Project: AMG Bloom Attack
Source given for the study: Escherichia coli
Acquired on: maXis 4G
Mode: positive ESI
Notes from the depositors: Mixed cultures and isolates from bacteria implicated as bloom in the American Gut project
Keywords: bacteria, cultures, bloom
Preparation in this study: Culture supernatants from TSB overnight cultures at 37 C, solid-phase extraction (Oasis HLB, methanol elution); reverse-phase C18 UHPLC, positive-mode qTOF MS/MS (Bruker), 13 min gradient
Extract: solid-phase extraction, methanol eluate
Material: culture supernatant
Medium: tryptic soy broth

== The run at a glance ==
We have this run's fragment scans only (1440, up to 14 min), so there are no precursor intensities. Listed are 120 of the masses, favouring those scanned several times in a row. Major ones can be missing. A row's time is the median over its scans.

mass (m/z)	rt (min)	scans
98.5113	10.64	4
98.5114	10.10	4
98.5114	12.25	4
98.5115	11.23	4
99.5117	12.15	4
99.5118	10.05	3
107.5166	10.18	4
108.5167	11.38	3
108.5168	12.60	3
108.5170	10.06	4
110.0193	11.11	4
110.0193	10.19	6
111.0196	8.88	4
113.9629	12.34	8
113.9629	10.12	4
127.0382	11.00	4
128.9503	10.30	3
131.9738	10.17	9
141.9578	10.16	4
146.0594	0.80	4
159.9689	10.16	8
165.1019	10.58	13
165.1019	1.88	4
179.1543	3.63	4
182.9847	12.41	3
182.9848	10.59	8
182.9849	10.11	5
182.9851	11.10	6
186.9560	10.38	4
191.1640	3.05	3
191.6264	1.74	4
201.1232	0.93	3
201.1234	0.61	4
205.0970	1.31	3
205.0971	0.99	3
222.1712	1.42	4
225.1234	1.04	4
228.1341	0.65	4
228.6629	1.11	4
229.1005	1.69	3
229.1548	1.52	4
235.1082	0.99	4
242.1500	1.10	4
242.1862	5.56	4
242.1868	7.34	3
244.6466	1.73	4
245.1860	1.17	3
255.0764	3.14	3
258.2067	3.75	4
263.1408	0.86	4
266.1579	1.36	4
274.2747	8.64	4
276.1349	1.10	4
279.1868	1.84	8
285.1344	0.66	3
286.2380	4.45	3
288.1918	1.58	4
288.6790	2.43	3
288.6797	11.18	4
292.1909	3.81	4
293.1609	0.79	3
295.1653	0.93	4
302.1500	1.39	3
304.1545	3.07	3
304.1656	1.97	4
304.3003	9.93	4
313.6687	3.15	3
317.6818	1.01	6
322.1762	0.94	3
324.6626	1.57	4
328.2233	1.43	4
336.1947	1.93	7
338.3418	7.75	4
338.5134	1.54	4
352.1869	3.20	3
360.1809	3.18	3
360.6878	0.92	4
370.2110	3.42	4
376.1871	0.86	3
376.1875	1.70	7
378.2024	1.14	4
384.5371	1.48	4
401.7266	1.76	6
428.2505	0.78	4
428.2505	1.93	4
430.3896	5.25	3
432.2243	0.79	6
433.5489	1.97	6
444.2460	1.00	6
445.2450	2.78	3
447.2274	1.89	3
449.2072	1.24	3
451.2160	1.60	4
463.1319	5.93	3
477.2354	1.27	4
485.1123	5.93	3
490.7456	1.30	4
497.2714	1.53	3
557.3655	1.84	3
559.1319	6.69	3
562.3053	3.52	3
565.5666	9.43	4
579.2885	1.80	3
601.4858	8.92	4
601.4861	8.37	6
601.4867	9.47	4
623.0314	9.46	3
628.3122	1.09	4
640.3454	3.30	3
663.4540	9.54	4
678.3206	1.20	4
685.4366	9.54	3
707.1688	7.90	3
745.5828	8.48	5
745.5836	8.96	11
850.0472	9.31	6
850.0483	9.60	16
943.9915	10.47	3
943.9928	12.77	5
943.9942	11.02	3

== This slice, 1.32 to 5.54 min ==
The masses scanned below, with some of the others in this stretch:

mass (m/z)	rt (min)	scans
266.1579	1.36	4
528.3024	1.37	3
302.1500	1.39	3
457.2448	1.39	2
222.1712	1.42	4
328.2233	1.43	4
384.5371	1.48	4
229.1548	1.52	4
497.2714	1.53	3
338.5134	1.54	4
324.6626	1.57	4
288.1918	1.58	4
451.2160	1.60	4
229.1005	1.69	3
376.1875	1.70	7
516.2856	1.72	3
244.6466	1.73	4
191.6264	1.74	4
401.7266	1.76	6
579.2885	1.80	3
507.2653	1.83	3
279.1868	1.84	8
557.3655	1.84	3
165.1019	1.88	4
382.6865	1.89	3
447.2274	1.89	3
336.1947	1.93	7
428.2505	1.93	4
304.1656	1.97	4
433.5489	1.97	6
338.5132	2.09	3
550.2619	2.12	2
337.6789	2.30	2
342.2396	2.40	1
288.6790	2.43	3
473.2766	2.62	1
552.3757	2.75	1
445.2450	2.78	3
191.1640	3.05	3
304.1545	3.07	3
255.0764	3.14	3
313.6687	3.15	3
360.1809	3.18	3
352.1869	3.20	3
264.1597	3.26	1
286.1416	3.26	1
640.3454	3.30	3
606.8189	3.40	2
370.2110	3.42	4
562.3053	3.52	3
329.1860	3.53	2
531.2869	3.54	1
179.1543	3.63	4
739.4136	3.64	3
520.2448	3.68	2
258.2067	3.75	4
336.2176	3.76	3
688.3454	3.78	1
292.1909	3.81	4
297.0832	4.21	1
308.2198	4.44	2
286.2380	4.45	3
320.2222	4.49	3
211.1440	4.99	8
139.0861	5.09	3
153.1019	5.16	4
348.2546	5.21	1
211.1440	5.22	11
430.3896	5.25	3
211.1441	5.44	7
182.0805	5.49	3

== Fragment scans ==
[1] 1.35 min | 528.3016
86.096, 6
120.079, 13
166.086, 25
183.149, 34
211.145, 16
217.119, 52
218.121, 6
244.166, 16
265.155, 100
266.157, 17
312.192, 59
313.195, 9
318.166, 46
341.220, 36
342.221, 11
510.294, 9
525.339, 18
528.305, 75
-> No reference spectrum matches. Formula: undetermined. By mass alone: 166.086 C9H12NO2+, 86.096 C5H12N+.

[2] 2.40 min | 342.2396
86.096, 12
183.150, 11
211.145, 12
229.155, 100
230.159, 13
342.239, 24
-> The ion is C17H32N3O4+. This scan alone may not settle the call.

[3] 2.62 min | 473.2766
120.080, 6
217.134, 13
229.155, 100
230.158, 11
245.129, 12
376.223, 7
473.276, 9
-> The ion is C25H37N4O5+. This scan alone may not settle the call.

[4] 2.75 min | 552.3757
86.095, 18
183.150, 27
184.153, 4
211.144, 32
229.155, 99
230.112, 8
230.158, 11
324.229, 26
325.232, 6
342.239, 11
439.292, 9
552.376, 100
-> C28H50N5O6+; most likely C28H49N5O6 as [M+H]+. No structure assigned.

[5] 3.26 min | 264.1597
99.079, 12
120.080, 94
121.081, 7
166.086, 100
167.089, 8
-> C15H21NO3, seen as [M+H]+. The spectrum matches Phe-C6:0, CCCCCC(=O)NC(Cc1ccccc1)C(=O)O (MSI level 2).
Peak assignments:
  166.086 = C9H12NO2+ (*NC(Cc1ccccc1)C(=O)O)
  120.080 = C8H10N+ phenylalanine immonium

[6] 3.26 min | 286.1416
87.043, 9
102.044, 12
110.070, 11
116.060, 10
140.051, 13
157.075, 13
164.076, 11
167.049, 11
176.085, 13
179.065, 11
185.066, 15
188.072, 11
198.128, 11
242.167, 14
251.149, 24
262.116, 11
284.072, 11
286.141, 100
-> Elutes with scan 5, and the two masses fit one molecule, C15H21NO3, as [M+H]+ there and [M+Na]+ here. So this ion is probably C15H21NNaO3+.

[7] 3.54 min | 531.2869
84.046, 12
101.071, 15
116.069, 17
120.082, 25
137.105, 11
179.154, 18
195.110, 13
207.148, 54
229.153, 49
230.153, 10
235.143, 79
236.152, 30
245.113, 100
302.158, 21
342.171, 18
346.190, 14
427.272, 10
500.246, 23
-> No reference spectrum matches. Formula: undetermined.

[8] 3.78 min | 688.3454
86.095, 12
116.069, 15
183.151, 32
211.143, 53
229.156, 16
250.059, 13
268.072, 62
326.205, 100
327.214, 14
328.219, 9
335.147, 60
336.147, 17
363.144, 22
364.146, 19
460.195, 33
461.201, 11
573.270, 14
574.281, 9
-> Ion formula probably C36H46N7O7+.
Peak assignments:
  460.195 = C25H26N5O4+
  363.144 = C20H19N4O3+
  268.072 = C16H12O4+•
  250.059 = C14H8N3O2+
  229.156 = C14H19N3+•
  211.143 = C11H19N2O2+

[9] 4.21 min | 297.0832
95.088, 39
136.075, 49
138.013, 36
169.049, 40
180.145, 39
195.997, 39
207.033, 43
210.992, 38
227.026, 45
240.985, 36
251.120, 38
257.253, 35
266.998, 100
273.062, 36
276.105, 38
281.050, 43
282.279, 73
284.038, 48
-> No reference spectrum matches. Formula: undetermined. By mass alone: 169.049 C8H9O4+, 136.075 C8H10NO+. Possible markers: 136.075 (tyrosine immonium).

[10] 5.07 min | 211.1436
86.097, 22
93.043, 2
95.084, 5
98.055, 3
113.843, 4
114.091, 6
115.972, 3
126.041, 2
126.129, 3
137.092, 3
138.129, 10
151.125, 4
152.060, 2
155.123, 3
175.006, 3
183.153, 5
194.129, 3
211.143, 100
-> The ion is C11H19N2O2+. This scan alone may not settle the call.

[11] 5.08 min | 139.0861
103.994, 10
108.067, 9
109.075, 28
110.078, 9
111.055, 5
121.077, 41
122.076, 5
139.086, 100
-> Ion formula probably C7H11N2O+. This scan alone may not settle the call.

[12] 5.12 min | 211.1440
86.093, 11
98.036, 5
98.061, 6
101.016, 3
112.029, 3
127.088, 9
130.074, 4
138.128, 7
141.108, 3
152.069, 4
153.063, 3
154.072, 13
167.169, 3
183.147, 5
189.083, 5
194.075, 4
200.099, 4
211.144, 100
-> [M+H]+ of C11H18N2O2; a weak lead is Cyclo(proline-leucine), CC(C)CC1NC(=O)C2CCCN2C1=O or something close to it.

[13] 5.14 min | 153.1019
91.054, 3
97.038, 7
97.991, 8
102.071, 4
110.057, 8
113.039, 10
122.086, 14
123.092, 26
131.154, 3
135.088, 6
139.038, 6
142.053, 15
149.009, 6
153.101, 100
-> The ion is C8H13N2O+. This scan alone may not settle the call.

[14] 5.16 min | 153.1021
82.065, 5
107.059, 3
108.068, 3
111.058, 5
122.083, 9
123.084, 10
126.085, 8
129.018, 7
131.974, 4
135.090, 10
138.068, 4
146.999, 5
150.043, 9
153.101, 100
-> The ion is C8H13N2O+. This scan alone may not settle the call.

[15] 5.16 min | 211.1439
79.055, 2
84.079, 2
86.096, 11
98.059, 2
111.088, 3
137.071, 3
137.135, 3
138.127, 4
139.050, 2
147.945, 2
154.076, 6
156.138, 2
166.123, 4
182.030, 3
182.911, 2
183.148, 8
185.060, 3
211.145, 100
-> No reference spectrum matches. Formula: undetermined. Precursor loses CO to 183.148. By mass alone: 156.138 C9H18NO+, 86.096 C5H12N+. Possible markers: 86.096 (leucine or isoleucine immonium).

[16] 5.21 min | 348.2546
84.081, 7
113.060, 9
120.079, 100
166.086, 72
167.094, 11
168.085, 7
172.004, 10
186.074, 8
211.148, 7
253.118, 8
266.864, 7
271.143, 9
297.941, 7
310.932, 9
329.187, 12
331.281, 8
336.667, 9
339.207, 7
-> The ion is C21H34NO3+. This scan alone may not settle the call.

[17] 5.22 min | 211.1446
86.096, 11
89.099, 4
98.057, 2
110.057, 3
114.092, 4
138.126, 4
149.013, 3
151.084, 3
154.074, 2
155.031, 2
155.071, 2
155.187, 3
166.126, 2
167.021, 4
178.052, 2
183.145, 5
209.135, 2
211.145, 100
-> [M+H]+ of C11H18N2O2; a weak lead is Cyclo(proline-leucine), CC(C)CC1NC(=O)C2CCCN2C1=O or something close to it.

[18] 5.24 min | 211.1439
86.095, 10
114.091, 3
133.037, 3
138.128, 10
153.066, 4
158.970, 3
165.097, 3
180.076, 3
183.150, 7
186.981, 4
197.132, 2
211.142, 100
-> [M+H]+ of C11H18N2O2; a weak lead is Cyclo(proline-leucine), CC(C)CC1NC(=O)C2CCCN2C1=O or something close to it. Class: Carboxylic acids and derivatives.
Peak assignments:
  211.142 = C11H19N2O2+ precursor
  153.066 = C7H9N2O2+
  138.128 = C9H16N+
  114.091 = C6H12NO+
  86.095 = C5H12N+

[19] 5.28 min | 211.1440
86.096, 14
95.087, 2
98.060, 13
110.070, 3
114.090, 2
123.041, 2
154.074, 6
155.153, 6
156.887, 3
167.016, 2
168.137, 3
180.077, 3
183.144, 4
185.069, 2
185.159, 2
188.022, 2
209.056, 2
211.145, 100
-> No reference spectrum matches. Formula: undetermined. Precursor loses HNCO to 168.137. By mass alone: 155.153 C9H19N2+, 114.090 C6H12NO+, 86.096 C5H12N+. Possible markers: 86.096 (leucine or isoleucine immonium).

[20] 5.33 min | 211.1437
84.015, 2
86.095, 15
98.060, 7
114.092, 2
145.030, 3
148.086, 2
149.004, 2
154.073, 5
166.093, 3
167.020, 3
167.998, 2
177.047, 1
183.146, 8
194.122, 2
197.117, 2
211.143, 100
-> Ion formula probably C11H19N2O2+.

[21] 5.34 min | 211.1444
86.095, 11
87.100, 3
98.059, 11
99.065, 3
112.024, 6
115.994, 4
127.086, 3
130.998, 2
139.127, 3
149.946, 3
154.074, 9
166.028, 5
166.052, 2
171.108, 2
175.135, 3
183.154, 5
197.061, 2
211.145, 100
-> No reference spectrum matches. Formula: undetermined. By mass alone: 127.086 C6H11N2O+.

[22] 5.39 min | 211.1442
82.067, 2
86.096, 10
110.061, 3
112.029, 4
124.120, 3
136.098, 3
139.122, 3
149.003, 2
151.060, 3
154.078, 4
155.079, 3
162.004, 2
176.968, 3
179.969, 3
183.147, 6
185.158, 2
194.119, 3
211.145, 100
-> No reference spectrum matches. Formula: undetermined. Precursor loses CO to 183.147. By mass alone: 139.122 C8H15N2+, 86.096 C5H12N+. Possible markers: 86.096 (leucine or isoleucine immonium).

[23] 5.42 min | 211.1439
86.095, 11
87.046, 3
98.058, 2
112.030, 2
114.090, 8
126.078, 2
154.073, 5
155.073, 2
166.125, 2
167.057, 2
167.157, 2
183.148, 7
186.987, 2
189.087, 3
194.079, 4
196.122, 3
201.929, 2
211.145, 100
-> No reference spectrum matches. Formula: undetermined. Precursor loses CO to 183.148.

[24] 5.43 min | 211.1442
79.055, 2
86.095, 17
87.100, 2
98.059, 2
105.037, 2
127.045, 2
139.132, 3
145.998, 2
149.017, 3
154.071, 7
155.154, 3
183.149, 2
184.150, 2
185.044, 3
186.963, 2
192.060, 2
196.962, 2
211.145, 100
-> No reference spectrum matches. Formula: undetermined. Precursor loses CO to 183.149. By mass alone: 155.154 C9H19N2+, 98.059 C5H8NO+.

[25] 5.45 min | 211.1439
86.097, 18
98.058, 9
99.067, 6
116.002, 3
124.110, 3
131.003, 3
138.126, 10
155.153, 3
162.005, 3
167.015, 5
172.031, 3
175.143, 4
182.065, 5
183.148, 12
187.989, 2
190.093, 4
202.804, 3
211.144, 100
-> [M+H]+ of C11H18N2O2; a weak lead is Cyclo(proline-leucine), CC(C)CC1NC(=O)C2CCCN2C1=O or something close to it.

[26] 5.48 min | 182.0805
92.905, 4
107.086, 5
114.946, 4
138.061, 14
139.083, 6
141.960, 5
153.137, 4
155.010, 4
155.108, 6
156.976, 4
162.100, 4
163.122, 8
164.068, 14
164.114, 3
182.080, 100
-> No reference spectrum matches. Formula: undetermined. Precursor loses H2O to 164.068. By mass alone: 107.086 C8H11+.

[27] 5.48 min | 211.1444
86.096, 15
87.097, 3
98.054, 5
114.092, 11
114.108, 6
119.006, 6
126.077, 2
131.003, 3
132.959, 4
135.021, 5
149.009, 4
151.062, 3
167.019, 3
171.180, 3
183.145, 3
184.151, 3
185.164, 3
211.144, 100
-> C11H19N2O2+; most likely C11H18N2O2 as [M+H]+. No structure assigned.

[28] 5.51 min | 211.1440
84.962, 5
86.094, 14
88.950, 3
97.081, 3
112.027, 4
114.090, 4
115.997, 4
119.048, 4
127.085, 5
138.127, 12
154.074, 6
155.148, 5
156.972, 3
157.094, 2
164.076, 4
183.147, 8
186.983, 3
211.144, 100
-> Ion formula probably C11H19N2O2+.

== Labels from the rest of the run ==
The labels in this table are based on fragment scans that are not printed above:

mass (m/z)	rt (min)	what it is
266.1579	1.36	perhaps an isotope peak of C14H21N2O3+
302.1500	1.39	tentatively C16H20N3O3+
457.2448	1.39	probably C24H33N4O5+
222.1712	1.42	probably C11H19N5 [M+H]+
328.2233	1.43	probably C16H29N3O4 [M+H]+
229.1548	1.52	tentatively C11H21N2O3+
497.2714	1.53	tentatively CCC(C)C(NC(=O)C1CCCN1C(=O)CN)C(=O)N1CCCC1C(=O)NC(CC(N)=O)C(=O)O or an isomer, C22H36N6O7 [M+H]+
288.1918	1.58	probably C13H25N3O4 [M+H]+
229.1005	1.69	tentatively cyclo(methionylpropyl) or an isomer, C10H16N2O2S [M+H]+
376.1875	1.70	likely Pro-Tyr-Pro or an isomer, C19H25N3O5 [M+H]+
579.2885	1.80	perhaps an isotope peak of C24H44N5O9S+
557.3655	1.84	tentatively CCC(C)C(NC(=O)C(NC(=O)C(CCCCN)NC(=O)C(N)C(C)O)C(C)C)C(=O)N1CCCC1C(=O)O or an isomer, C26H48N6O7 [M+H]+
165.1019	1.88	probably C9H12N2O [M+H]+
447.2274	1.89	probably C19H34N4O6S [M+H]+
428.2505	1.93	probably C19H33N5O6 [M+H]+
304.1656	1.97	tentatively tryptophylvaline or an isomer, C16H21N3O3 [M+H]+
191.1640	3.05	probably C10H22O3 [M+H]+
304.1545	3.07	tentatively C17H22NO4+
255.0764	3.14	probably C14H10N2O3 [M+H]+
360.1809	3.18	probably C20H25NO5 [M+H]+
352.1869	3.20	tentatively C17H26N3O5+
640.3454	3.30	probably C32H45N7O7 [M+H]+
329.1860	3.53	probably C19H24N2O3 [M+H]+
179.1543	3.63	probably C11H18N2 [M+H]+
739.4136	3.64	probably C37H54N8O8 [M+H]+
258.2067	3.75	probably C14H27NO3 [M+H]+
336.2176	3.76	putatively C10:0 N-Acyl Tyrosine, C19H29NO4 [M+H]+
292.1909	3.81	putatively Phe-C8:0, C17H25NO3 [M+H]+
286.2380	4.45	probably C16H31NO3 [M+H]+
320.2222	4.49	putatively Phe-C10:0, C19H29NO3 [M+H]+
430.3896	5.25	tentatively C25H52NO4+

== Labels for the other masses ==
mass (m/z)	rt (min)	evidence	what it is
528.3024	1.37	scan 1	not assigned
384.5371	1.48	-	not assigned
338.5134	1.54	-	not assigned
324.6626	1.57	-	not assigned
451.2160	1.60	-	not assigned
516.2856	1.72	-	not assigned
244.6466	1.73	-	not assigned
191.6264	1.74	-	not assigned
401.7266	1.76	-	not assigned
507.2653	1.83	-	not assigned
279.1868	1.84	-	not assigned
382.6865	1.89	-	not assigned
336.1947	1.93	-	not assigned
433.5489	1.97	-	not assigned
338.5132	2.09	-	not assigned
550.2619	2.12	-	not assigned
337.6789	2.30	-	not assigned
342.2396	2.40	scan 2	probably C17H32N3O4+
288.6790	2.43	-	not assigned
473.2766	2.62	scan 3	probably C25H37N4O5+
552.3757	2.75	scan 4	probably C28H49N5O6 [M+H]+
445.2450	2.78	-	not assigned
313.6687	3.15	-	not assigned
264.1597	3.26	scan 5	putatively Phe-C6:0, C15H21NO3 [M+H]+
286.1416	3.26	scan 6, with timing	probably [M+Na]+ of the molecule that gives 264.1597 (putatively Phe-C6:0)
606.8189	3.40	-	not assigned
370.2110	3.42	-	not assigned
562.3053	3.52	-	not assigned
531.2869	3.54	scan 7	not assigned
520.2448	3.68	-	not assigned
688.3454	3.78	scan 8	tentatively C36H46N7O7+
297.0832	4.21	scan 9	not assigned
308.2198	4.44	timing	probably [M+Na]+ of the molecule that gives 286.2380 (C16H31NO3)
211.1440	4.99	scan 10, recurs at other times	probably C11H19N2O2+ (perhaps background, or a peak's tail)
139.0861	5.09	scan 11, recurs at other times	tentatively C7H11N2O+ (perhaps background, or a peak's tail)
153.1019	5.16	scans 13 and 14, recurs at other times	probably C8H13N2O+ (perhaps background, or a peak's tail)
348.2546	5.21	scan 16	probably C21H34NO3+
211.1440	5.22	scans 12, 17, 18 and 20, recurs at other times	tentatively Cyclo(proline-leucine) or an isomer, C11H18N2O2 [M+H]+ (perhaps background, or a peak's tail)
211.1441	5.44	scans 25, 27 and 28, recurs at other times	tentatively Cyclo(proline-leucine) or an isomer, C11H18N2O2 [M+H]+ (perhaps background, or a peak's tail)
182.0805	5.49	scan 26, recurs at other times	not assigned (perhaps background, or a peak's tail)

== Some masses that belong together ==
- At 3.26 min, 2 masses probably come from one molecule, putatively Phe-C6:0 (C15H21NO3): 264.1597 [M+H]+ and 286.1416 [M+Na]+.
- At 4.45 min, 2 masses probably come from one molecule, C16H31NO3: 286.2380 [M+H]+ and 308.2198 [M+Na]+.